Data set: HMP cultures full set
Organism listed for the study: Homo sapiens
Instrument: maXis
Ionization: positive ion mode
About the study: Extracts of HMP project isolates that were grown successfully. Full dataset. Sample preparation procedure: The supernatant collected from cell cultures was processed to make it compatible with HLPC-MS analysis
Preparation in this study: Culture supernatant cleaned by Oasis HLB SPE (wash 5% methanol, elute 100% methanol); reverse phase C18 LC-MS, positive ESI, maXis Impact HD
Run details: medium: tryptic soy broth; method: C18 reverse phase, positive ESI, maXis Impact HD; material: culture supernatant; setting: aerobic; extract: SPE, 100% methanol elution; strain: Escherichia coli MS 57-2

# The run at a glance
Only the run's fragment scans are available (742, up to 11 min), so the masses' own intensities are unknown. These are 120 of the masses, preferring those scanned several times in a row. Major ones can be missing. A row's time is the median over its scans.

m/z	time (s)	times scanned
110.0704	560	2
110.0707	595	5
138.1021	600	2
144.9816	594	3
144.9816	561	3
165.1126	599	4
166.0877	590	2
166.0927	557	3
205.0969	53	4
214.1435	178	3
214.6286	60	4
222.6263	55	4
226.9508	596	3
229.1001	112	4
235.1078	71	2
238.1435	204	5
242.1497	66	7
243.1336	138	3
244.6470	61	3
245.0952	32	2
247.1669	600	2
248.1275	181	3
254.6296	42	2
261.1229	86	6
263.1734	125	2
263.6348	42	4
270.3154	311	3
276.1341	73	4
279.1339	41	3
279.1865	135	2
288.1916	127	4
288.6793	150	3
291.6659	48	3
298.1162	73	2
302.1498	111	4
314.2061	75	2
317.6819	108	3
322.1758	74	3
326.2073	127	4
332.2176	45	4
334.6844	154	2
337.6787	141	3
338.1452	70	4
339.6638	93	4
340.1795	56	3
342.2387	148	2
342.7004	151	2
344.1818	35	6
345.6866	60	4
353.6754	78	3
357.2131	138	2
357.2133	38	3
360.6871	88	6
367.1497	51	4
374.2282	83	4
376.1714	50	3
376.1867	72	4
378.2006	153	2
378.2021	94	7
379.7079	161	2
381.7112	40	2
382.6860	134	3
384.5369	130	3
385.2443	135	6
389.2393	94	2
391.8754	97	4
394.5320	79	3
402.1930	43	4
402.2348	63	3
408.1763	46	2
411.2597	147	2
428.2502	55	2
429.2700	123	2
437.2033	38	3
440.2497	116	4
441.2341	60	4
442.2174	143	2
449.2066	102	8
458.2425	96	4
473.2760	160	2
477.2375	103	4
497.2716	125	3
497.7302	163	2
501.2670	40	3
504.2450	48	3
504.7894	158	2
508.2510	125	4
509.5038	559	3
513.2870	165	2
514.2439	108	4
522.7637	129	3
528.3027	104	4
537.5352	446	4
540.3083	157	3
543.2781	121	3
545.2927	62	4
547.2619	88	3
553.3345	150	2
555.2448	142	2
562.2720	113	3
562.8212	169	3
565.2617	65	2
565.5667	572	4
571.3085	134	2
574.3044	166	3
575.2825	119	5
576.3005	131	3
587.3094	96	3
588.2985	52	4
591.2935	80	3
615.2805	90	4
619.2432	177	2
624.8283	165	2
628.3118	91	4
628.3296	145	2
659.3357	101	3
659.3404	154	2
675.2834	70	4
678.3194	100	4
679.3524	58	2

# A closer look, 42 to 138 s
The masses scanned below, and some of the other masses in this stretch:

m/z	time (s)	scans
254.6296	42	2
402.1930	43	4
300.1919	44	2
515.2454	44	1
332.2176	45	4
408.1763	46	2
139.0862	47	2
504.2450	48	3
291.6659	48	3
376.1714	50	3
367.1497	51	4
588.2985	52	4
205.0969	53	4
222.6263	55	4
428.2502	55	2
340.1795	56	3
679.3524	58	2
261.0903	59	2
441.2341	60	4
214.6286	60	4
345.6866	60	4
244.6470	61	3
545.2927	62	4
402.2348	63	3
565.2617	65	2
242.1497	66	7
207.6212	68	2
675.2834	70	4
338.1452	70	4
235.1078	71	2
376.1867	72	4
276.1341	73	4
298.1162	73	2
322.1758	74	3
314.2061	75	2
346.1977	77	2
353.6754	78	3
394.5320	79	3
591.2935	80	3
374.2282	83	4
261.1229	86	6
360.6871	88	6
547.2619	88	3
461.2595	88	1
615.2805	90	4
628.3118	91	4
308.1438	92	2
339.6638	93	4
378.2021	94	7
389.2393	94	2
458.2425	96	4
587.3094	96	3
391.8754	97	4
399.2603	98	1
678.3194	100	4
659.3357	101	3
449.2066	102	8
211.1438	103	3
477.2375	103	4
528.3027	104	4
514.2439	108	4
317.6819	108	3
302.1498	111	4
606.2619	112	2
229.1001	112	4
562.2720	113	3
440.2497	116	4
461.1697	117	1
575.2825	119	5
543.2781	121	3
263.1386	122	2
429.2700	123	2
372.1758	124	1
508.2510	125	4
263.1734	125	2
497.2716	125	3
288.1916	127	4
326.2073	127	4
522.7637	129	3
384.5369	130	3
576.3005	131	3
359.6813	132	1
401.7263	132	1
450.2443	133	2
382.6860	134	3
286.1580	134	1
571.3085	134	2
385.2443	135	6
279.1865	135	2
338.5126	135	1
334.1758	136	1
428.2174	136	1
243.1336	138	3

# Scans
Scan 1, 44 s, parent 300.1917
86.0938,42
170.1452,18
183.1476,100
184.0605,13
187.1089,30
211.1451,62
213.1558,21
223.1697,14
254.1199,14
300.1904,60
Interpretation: C14H26N3O4+; most likely C14H25N3O4 as [M+H]+. No structure assigned.

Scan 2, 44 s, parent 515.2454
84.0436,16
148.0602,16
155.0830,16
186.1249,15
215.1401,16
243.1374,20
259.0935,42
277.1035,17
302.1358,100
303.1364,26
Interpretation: C21H35N6O9+; most likely C21H34N6O9 as [M+H]+. No structure assigned. Estimated probability 0.89. Likely class: Carboxylic acids and derivatives. This scan alone may not settle the call.
Peak formulas, by exact mass:
  m/z 84.0436 C4H6NO+
  m/z 215.1401 C13H17N3+•
  m/z 243.1374 C16H19O2+
Chance of each structure for C21H34N6O9 [M+H]+:
  CC(C)C(NC(=O)C(N)CC(N)=O)C(=O)N1CCCC1C(=O)NCC(=O)NC(CCC(=O)O)C(=O)O (in silico) 0.17
  something else 0.83

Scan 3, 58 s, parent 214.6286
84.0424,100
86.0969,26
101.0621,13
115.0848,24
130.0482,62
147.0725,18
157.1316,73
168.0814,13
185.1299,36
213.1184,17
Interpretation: Formula: undetermined. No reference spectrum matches.

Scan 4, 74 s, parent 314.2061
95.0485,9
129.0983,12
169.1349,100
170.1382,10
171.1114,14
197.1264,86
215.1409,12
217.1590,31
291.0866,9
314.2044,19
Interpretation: The ion is C15H28N3O4+. This scan alone may not settle the call.

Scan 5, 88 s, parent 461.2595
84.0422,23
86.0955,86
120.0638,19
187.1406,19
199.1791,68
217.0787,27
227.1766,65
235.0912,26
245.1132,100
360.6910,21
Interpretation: Fragments with one fitting formula: 86.0955 C5H12N+. Commonly read as 86.0955 (leucine or isoleucine immonium), though other structures fit. Formula: undetermined. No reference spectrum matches.

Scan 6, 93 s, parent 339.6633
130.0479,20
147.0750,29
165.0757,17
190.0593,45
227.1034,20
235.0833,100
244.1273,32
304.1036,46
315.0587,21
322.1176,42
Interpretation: Formula: undetermined. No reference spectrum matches.

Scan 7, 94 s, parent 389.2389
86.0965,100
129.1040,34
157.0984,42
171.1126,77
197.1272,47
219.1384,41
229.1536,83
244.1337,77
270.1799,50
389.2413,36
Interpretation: C17H33N4O6+; most likely C17H32N4O6 as [M+H]+. No structure assigned. Estimated probability 0.93. Likely class: Polypeptides. This scan alone may not settle the call.
Peak formulas, by exact mass:
  m/z 86.0965 C5H12N+
  m/z 171.1126 C8H15N2O2+
  m/z 197.1272 C10H17N2O2+
  m/z 219.1384 C14H19O2+
  m/z 229.1536 C11H21N2O3+
  m/z 244.1337 C15H18NO2+
  m/z 270.1799 C13H24N3O3+
  m/z 389.2413 C17H33N4O6+ (precursor)

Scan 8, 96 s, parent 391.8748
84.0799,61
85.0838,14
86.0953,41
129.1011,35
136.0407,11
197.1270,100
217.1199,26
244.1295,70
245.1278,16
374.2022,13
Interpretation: Fragments with one fitting formula: 86.0953 C5H12N+, 84.0799 C5H10N+. Commonly read as 86.0953 (leucine or isoleucine immonium), 84.0799 (lysine or pipecolate immonium), though other structures fit. Formula: undetermined. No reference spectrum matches.

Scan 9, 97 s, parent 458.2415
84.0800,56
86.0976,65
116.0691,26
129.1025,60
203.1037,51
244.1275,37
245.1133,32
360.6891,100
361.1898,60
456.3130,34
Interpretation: Tentative composition C26H31F3N3O+. Estimated probability 0.57.
Peak formulas, by exact mass:
  m/z 84.0800 C5H10N+
  m/z 129.1025 C6H13N2O+
  m/z 203.1037 C11H14F3+
  m/z 361.1898 C21H24F3N2+ loss of C5H7NO
Chance of each structure for C26H30F3N3O [M+H]+:
  CC(NC(=O)N(Cc1ccccc1C(F)(F)F)CC(C)(C)CN)c1cccc2ccccc12 0.20
  something else 0.80

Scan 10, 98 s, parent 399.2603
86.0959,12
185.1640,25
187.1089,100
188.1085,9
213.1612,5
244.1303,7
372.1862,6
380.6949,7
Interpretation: C19H35N4O5+; most likely C19H34N4O5 as [M+H]+. No structure assigned. Estimated probability 0.78. Likely class: Polypeptides.
Peak formulas, by exact mass:
  m/z 86.0959 C5H12N+
  m/z 185.1640 C10H21N2O+
  m/z 187.1089 C11H13N3+•
Chance of each structure for C19H34N4O5 [M+H]+:
  CCC(C)C(NC(=O)C(N)C(C)C)C(=O)N1CCCC1C(=O)NC(C)C(=O)O (in silico) 0.07
  CC(C)CC(N)C(=O)NC(C(=O)N1CCCC1C(=O)NC(C)C(=O)O)C(C)C (in silico) 0.05
  CCC(C)C(N)C(=O)NC(C(=O)N1CCCC1C(=O)NC(C)C(=O)O)C(C)C (in silico) 0.03
  CC(C)CC(NC(=O)C(N)C(C)C)C(=O)N1CCCC1C(=O)NC(C)C(=O)O (in silico) 0.03
  something else 0.82

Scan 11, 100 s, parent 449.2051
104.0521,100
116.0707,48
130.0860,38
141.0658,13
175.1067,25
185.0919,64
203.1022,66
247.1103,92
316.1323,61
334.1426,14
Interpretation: Likely CSCCC(NC(=O)C(NC(=O)C(N)C(C)O)C(C)O)C(=O)N1CCCC1C(=O)O or a close isomer (C18H32N4O7S, [M+H]+). Estimated probability 0.78. Likely class: Carboxylic acids and derivatives.
Peak formulas, by exact mass:
  m/z 104.0521 C4H10NS+
  m/z 116.0707 C5H10NO2+
  m/z 130.0860 C6H12NO2+
  m/z 141.0658 C6H9N2O2+
  m/z 175.1067 C7H15N2O3+
  m/z 185.0919 C8H13N2O3+
  m/z 203.1022 C8H15N2O4+
  m/z 247.1103 C10H19N2O3S+
  m/z 316.1323 C13H22N3O4S+
  m/z 334.1426 C13H24N3O5S+

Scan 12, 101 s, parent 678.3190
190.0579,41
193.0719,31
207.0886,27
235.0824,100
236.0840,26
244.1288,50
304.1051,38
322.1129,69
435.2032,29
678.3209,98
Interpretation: Tentative composition C29H44N9O10+. Estimated probability 0.84.
Peak formulas, by exact mass:
  m/z 193.0719 C8H9N4O2+
  m/z 678.3209 C29H44N9O10+ (precursor)

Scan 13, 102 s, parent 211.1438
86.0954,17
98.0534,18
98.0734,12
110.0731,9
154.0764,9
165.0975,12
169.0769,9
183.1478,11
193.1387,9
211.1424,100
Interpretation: Tentative composition C11H19N2O2+.

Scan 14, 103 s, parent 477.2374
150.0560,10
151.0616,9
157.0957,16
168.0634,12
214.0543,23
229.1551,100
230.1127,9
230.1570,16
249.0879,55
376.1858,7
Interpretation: C20H37N4O7S+; most likely C20H36N4O7S as [M+H]+. No structure assigned. Estimated probability 0.89. Likely class: Polypeptides.
Peak formulas, by exact mass:
  m/z 151.0616 C6H7N4O+
  m/z 157.0957 C7H13N2O2+
  m/z 229.1551 C11H21N2O3+
  m/z 230.1127 C9H16N3O4+
  m/z 376.1858 C19H26N3O5+
Chance of each structure for C20H36N4O7S [M+H]+:
  CCC(C)C(NC(=O)C1CCCN1C(=O)C(CCS(C)=O)NC(=O)C(N)C(C)O)C(=O)O (in silico) 0.08
  CC(C)CC(NC(=O)C1CCCN1C(=O)C(CCS(C)=O)NC(=O)C(N)C(C)O)C(=O)O (in silico) 0.03
  something else 0.89

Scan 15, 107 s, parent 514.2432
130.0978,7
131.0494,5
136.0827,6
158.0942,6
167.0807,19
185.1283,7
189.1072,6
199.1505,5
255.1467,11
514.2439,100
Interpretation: C21H36N7O6S+; most likely C21H35N7O6S as [M+H]+. No structure assigned. This scan alone may not settle the call. Estimated probability 0.75.
Peak formulas, by exact mass:
  m/z 130.0978 C5H12N3O+
  m/z 131.0494 C9H7O+
  m/z 167.0807 C8H11N2O2+
  m/z 185.1283 C9H17N2O2+
  m/z 199.1505 C12H23S+
  m/z 514.2439 C21H36N7O6S+ (precursor)

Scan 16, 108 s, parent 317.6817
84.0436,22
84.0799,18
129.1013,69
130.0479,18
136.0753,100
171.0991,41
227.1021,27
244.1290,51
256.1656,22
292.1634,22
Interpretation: Fragments with one fitting formula: 84.0799 C5H10N+. Commonly read as 84.0799 (lysine or pipecolate immonium), though other structures fit. Formula: undetermined. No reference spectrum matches.

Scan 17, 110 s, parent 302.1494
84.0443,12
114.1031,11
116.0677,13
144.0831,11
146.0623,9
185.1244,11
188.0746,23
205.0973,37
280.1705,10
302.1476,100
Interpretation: Tentatively prolyltryptophan, O=C(O)C(Cc1c[nH]c2ccccc12)NC(=O)C1CCCN1 or a related isomer (C16H19N3O3, [M+H]+).

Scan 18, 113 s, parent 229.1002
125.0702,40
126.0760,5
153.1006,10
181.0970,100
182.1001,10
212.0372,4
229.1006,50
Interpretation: Tentatively cyclo(methionylpropyl), CSCCC1NC(=O)C2CCCN2C1=O or a related isomer (C10H16N2O2S, [M+H]+). Estimated probability 0.58.
Peak formulas, by exact mass:
  m/z 125.0702 C6H9N2O+
  m/z 153.1006 C8H13N2O+ loss of C2H4OS
  m/z 181.0970 C9H13N2O2+ loss of CH4S
  m/z 229.1006 C10H17N2O2S+ (precursor)

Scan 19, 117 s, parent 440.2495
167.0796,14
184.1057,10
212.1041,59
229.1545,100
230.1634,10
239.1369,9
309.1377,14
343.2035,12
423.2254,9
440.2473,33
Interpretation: C20H34N5O6+; most likely C20H33N5O6 as [M+H]+. No structure assigned. This scan alone may not settle the call. Estimated probability 0.93.
Peak formulas, by exact mass:
  m/z 229.1545 C11H21N2O3+
  m/z 230.1634 C14H20N3+
  m/z 423.2254 C20H31N4O6+ loss of NH3
  m/z 440.2473 C20H34N5O6+ (precursor)
Chance of each structure for C20H33N5O6 [M+H]+:
  CC(C)CC(NC(=O)C1CCCN1C(=O)C(CC(N)=O)NC(=O)C1CCCN1)C(=O)O (in silico) 0.08
  CCC(C)C(NC(=O)C1CCCN1C(=O)C(CC(N)=O)NC(=O)C1CCCN1)C(=O)O (in silico) 0.05
  something else 0.87

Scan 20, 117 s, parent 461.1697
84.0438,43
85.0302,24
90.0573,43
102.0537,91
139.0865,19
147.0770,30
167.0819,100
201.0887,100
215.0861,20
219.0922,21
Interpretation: C18H29N4O8S+; most likely C18H28N4O8S as [M+H]+. No structure assigned. Estimated probability 0.90. Likely class: Polypeptides. This scan alone may not settle the call.
Peak formulas, by exact mass:
  m/z 84.0438 C4H6NO+
  m/z 102.0537 C4H8NO2+
  m/z 139.0865 C7H11N2O+
  m/z 147.0770 C5H11N2O3+
  m/z 167.0819 C8H11N2O2+
  m/z 201.0887 C11H11N3O+•
  m/z 219.0922 C15H11N2+
Chance of each structure:
  CSCCC(NC(=O)C1CCC(=O)N1)C(=O)NC(CCC(=O)O)C(=O)NC(C)C(=O)O as [M+H]+ (in silico) 0.15
  CSCCC(NC(=O)C(N)CCC(=O)O)C(=O)NC(CCC(=O)O)C(=O)NC(C)C(=O)O as [M+H-H2O]+ (in silico) 0.03
  something else 0.82

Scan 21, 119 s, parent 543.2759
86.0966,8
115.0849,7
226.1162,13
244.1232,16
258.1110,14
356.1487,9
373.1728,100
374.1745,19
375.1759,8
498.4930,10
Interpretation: C23H39N6O9+; most likely C23H38N6O9 as [M+H]+. No structure assigned. This scan alone may not settle the call. Estimated probability 0.93.
Peak formulas, by exact mass:
  m/z 86.0966 C5H12N+
  m/z 244.1232 C5H18N5O6+
  m/z 258.1110 C15H16NO3+
  m/z 356.1487 C20H22NO5+
Chance of each structure for C23H38N6O9 [M+H]+:
  CCC(C)C(NC(=O)CN)C(=O)N1CCCC1C(=O)NC(CCC(N)=O)C(=O)NC(CCC(=O)O)C(=O)O (in silico) 0.11
  CC(C)CC(NC(=O)CN)C(=O)N1CCCC1C(=O)NC(CCC(N)=O)C(=O)NC(CCC(=O)O)C(=O)O (in silico) 0.09
  something else 0.80

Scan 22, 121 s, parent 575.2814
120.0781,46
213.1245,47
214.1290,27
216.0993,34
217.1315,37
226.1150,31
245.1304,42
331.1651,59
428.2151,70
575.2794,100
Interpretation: Tentatively NC(=O)CCC(NC(=O)C1CCCN1C(=O)C1CCCN1C(=O)C(N)Cc1ccccc1)C(=O)NC(CO)C(=O)O or a related isomer (C27H38N6O8, [M+H]+). Estimated probability 0.68. Likely class: Polypeptides. This scan alone may not settle the call.
Peak formulas, by exact mass:
  m/z 213.1245 C13H15N3+•
  m/z 214.1290 C8H16N5O2+
  m/z 226.1150 C5H16N5O5+
  m/z 245.1304 C19H17+
  m/z 331.1651 C18H23N2O4+
  m/z 575.2794 C27H39N6O8+ (precursor)

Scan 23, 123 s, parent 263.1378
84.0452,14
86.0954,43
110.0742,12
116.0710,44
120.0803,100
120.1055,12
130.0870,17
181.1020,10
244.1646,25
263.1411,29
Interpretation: C14H19N2O3+; most likely C14H18N2O3 as [M+H]+. No structure assigned. Estimated probability 0.80. Likely class: Carboxylic acids and derivatives.
Peak formulas, by exact mass:
  m/z 84.0452 C4H6NO+
  m/z 86.0954 C5H12N+
  m/z 116.0710 C5H10NO2+
  m/z 120.0803 C8H10N+
  m/z 130.0870 C6H12NO2+
  m/z 263.1411 C14H19N2O3+ (precursor)

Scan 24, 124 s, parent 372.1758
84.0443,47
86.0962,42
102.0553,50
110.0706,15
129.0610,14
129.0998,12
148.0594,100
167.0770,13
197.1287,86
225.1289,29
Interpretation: Tentative composition C16H26N3O7+. Estimated probability 0.55.
Peak formulas, by exact mass:
  m/z 84.0443 C4H6NO+
  m/z 86.0962 C5H12N+
  m/z 102.0553 C4H8NO2+
  m/z 110.0706 C5H8N3+
  m/z 148.0594 C5H10NO4+
  m/z 197.1287 C10H17N2O2+

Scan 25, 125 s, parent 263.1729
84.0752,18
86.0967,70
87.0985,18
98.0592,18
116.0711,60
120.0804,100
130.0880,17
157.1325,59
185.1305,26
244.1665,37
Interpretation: Fragments with one fitting formula: 116.0711 C5H10NO2+, 86.0967 C5H12N+. Commonly read as 86.0967 (leucine or isoleucine immonium), though other structures fit. Formula: undetermined. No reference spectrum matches.

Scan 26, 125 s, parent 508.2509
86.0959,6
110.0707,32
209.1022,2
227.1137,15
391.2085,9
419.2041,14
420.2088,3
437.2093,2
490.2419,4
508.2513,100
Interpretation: C22H34N7O7+; most likely C22H33N7O7 as [M+H]+. No structure assigned. Estimated probability 0.89. Likely class: Polypeptides.
Peak formulas, by exact mass:
  m/z 86.0959 C5H12N+
  m/z 110.0707 C5H8N3+
  m/z 227.1137 C9H15N4O3+
  m/z 391.2085 C18H27N6O4+
  m/z 419.2041 C19H27N6O5+ loss of C3H7NO2
  m/z 490.2419 C22H32N7O6+ loss of H2O
  m/z 508.2513 C22H34N7O7+ (precursor)
Chance of each structure for C22H33N7O7 [M+H]+:
  CC(C)CC(NC(=O)CNC(=O)C1CCC(=O)N1)C(=O)NC(Cc1cnc[nH]1)C(=O)NC(C)C(=O)O (in silico) 0.12
  CCC(C)C(NC(=O)CNC(=O)C1CCC(=O)N1)C(=O)NC(Cc1cnc[nH]1)C(=O)NC(C)C(=O)O (in silico) 0.07
  something else 0.81

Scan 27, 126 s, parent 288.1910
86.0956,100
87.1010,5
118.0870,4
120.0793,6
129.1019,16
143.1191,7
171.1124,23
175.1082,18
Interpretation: Tentatively Ile-Gly-Val, CCC(C)C(N)C(=O)NCC(=O)NC(C(=O)O)C(C)C or a related isomer (C13H25N3O4, [M+H]+). Estimated probability 0.56. Likely class: Polypeptides.
Peak formulas, by exact mass:
  m/z 86.0956 C5H12N+
  m/z 118.0870 C5H12NO2+
  m/z 120.0793 C8H10N+
  m/z 129.1019 C6H13N2O+
  m/z 171.1124 C8H15N2O2+
  m/z 175.1082 C7H15N2O3+

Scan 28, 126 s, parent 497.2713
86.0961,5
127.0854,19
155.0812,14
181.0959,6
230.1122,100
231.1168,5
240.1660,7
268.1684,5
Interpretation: Tentatively CCC(C)C(NC(=O)C1CCCN1C(=O)CN)C(=O)N1CCCC1C(=O)NC(CC(N)=O)C(=O)O or a related isomer (C22H36N6O7, [M+H]+). Estimated probability 0.52. Likely class: Polypeptides.
Peak formulas, by exact mass:
  m/z 86.0961 C5H12N+
  m/z 127.0854 C6H11N2O+
  m/z 155.0812 C7H11N2O2+
  m/z 181.0959 C9H13N2O2+
  m/z 230.1122 C9H16N3O4+
  m/z 240.1660 C7H22N5O4+
  m/z 268.1684 C18H22NO+

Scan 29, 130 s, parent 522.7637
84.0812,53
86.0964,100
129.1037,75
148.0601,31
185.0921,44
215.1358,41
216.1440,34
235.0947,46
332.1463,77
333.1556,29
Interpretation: Fragments with one fitting formula: 86.0964 C5H12N+, 84.0812 C5H10N+. Commonly read as 86.0964 (leucine or isoleucine immonium), 84.0812 (lysine or pipecolate immonium), though other structures fit. Formula: undetermined. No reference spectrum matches.

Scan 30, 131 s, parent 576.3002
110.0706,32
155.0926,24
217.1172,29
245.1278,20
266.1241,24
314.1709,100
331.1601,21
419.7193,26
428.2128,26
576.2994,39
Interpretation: Tentative composition C28H42N5O8+. This scan alone may not settle the call. Estimated probability 0.54.
Peak formulas, by exact mass:
  m/z 110.0706 C5H8N3+
  m/z 155.0926 C6H11N4O+
  m/z 217.1172 C9H17N2O4+
  m/z 245.1278 C14H17N2O2+
  m/z 314.1709 C14H24N3O5+
  m/z 331.1601 C13H23N4O6+
  m/z 428.2128 C18H30N5O7+
  m/z 576.2994 C28H42N5O8+ (precursor)

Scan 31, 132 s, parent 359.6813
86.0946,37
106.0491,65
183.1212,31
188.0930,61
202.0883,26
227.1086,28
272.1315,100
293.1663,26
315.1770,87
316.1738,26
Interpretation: Fragments with one fitting formula: 106.0491 C3H8NO3+. Formula: undetermined. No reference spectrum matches.

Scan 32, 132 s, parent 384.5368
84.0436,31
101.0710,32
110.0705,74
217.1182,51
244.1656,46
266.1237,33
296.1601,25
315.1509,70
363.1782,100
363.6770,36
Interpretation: Fragments with one fitting formula: 101.0710 C4H9N2O+. Formula: undetermined. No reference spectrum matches.

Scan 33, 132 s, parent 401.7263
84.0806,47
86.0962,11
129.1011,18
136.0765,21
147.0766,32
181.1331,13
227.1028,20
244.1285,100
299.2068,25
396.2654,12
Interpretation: Fragments with one fitting formula: 136.0765 C8H10NO+, 86.0962 C5H12N+, 84.0806 C5H10N+. Commonly read as 136.0765 (tyrosine immonium), 84.0806 (lysine or pipecolate immonium), though other structures fit. Formula: undetermined. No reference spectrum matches.

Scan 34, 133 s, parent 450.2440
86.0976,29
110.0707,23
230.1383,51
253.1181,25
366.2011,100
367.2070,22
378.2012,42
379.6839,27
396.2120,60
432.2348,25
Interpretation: C22H33N4O6+; most likely C22H32N4O6 as [M+H]+. No structure assigned. The selected precursor is its M+1 isotope peak. Estimated probability 0.76.

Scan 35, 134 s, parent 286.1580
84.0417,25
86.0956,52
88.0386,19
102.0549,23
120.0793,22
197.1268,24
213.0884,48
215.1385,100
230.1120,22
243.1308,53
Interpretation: Fragments with one fitting formula: 102.0549 C4H8NO2+, 88.0386 C3H6NO2+, 86.0956 C5H12N+. Commonly read as 86.0956 (leucine or isoleucine immonium), though other structures fit. Formula: undetermined. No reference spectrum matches.

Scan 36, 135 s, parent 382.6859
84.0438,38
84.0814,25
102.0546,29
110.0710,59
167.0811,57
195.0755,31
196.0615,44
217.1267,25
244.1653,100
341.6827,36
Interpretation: Fragments with one fitting formula: 102.0546 C4H8NO2+, 84.0814 C5H10N+, 84.0438 C4H6NO+. Commonly read as 84.0814 (lysine or pipecolate immonium), 84.0438 (glutamate or glutamine fragment), though other structures fit. Formula: undetermined. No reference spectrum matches.

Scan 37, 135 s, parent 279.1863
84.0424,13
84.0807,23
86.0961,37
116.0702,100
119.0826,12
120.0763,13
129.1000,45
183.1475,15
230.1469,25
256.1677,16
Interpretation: Tentative composition C19H23N2+. This scan alone may not settle the call. Some main peaks are unassigned, so the spectrum may be mixed.

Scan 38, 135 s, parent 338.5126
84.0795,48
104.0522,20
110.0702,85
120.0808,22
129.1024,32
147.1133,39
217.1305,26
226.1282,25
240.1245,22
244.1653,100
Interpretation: Fragments with one fitting formula: 129.1024 C6H13N2O+, 120.0808 C8H10N+, 84.0795 C5H10N+. Commonly read as 120.0808 (phenylalanine immonium), 84.0795 (lysine or pipecolate immonium), though other structures fit. Formula: undetermined. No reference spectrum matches.

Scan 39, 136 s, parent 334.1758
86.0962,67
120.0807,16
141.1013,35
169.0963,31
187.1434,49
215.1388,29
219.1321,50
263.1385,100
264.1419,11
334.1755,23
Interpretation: Likely Ala-Pro-Phe, CC(N)C(=O)N1CCCC1C(=O)NC(Cc1ccccc1)C(=O)O or a close isomer (C17H23N3O4, [M+H]+). Estimated probability 0.70.
Peak formulas, by exact mass:
  m/z 86.0962 C5H12N+
  m/z 120.0807 C8H10N+
  m/z 141.1013 C7H13N2O+
  m/z 169.0963 C8H13N2O2+
  m/z 187.1434 C9H19N2O2+
  m/z 215.1388 C10H19N2O3+
  m/z 219.1321 C9H19N2O4+
  m/z 263.1385 C14H19N2O3+ loss of C3H5NO
  m/z 334.1755 C17H24N3O4+ (precursor)

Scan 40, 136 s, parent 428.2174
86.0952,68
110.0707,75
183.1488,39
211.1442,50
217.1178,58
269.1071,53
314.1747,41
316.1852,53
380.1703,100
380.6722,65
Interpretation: Fragments with one fitting formula: 86.0952 C5H12N+. Commonly read as 86.0952 (leucine or isoleucine immonium), though other structures fit. Formula: undetermined. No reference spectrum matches.

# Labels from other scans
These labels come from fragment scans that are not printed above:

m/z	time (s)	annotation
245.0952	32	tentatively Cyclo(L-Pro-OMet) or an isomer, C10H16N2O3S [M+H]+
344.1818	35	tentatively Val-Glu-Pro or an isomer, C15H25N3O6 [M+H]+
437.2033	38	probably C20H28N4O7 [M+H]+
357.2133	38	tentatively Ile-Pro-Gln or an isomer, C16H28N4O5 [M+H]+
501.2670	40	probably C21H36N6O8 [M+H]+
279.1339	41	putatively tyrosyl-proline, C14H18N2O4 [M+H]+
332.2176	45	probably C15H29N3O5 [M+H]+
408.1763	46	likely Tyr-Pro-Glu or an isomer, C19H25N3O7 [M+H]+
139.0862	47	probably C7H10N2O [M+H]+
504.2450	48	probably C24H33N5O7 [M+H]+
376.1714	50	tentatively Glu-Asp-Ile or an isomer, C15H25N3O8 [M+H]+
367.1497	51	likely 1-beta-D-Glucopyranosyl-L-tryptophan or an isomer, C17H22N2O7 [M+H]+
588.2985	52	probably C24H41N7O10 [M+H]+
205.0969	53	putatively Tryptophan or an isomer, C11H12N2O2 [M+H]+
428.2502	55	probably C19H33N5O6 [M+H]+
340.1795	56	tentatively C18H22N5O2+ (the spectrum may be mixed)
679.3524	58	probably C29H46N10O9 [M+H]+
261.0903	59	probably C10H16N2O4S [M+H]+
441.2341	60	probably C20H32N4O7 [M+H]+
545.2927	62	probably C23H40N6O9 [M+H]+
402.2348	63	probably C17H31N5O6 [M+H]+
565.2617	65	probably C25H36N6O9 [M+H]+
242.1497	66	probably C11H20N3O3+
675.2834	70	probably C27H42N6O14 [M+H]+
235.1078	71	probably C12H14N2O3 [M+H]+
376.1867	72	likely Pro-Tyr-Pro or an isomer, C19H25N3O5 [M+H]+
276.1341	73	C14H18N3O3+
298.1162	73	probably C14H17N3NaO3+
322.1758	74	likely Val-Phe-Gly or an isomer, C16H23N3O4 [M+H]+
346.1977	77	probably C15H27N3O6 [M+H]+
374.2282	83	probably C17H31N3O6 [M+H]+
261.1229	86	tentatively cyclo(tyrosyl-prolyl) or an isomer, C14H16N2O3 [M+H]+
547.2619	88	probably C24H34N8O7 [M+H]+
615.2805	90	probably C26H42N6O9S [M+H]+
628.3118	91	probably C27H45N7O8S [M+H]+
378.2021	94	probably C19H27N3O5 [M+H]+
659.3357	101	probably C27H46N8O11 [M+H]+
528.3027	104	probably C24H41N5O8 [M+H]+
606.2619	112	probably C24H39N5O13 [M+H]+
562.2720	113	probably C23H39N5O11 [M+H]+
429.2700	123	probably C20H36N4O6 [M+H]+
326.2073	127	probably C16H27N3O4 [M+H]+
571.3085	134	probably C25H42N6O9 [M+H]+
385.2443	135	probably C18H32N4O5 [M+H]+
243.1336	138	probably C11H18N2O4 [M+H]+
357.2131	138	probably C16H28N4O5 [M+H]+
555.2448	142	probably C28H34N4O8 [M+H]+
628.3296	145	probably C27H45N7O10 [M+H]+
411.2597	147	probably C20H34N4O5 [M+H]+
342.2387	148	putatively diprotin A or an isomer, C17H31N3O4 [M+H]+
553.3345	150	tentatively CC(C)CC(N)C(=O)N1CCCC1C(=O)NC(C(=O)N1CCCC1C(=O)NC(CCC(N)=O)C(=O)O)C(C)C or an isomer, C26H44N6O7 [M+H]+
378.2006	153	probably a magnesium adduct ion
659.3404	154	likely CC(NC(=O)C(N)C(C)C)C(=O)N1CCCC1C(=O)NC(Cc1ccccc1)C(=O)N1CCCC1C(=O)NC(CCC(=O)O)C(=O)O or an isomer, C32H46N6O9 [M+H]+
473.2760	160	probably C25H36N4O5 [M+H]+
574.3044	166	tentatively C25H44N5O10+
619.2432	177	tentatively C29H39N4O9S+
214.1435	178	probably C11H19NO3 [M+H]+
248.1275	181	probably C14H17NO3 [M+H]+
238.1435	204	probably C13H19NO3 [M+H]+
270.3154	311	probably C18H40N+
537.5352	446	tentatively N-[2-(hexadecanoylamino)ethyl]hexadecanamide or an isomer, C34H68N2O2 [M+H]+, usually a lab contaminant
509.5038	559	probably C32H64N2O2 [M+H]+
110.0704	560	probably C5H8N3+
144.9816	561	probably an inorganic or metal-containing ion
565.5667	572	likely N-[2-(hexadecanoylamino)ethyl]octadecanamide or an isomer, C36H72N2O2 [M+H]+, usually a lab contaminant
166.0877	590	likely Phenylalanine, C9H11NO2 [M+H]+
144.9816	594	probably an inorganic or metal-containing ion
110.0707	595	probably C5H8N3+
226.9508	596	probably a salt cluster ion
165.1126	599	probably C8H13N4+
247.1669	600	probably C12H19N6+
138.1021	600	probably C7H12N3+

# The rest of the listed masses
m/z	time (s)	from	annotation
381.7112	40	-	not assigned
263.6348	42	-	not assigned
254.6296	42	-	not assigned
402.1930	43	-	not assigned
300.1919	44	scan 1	probably C14H25N3O4 [M+H]+
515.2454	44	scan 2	probably C21H34N6O9 [M+H]+
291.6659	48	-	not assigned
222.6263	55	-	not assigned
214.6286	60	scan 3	not assigned
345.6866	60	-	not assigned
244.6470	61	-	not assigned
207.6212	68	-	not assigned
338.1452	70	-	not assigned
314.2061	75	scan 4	probably C15H28N3O4+
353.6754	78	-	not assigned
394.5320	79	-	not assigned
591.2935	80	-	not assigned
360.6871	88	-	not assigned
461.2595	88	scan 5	not assigned
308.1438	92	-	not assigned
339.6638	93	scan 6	not assigned
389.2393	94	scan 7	probably C17H32N4O6 [M+H]+
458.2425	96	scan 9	tentatively C26H31F3N3O+
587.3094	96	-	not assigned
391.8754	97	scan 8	not assigned
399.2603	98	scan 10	probably C19H34N4O5 [M+H]+
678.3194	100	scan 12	tentatively C29H44N9O10+
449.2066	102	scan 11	likely CSCCC(NC(=O)C(NC(=O)C(N)C(C)O)C(C)O)C(=O)N1CCCC1C(=O)O or an isomer, C18H32N4O7S [M+H]+
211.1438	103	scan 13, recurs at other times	tentatively C11H19N2O2+ (perhaps background, or a peak's tail)
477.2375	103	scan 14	probably C20H36N4O7S [M+H]+
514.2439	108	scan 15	probably C21H35N7O6S [M+H]+
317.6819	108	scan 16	not assigned
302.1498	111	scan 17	tentatively prolyltryptophan or an isomer, C16H19N3O3 [M+H]+
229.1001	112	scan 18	tentatively cyclo(methionylpropyl) or an isomer, C10H16N2O2S [M+H]+
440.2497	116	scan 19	probably C20H33N5O6 [M+H]+
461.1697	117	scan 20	probably C18H28N4O8S [M+H]+
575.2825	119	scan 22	tentatively NC(=O)CCC(NC(=O)C1CCCN1C(=O)C1CCCN1C(=O)C(N)Cc1ccccc1)C(=O)NC(CO)C(=O)O or an isomer, C27H38N6O8 [M+H]+
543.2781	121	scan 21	probably C23H38N6O9 [M+H]+
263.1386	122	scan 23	probably C14H18N2O3 [M+H]+
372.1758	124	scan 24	tentatively C16H26N3O7+
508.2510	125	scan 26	probably C22H33N7O7 [M+H]+
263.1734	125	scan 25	not assigned
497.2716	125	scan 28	tentatively CCC(C)C(NC(=O)C1CCCN1C(=O)CN)C(=O)N1CCCC1C(=O)NC(CC(N)=O)C(=O)O or an isomer, C22H36N6O7 [M+H]+
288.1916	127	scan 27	tentatively Ile-Gly-Val or an isomer, C13H25N3O4 [M+H]+
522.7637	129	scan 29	not assigned
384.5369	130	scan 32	not assigned
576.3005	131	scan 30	tentatively C28H42N5O8+
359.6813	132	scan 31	not assigned
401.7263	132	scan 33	not assigned
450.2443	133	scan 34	perhaps an isotope peak of C22H33N4O6+
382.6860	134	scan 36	not assigned
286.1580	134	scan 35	not assigned
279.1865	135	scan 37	tentatively C19H23N2+ (the spectrum may be mixed)
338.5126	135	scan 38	not assigned
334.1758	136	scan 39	likely Ala-Pro-Phe or an isomer, C17H23N3O4 [M+H]+
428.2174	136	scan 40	not assigned
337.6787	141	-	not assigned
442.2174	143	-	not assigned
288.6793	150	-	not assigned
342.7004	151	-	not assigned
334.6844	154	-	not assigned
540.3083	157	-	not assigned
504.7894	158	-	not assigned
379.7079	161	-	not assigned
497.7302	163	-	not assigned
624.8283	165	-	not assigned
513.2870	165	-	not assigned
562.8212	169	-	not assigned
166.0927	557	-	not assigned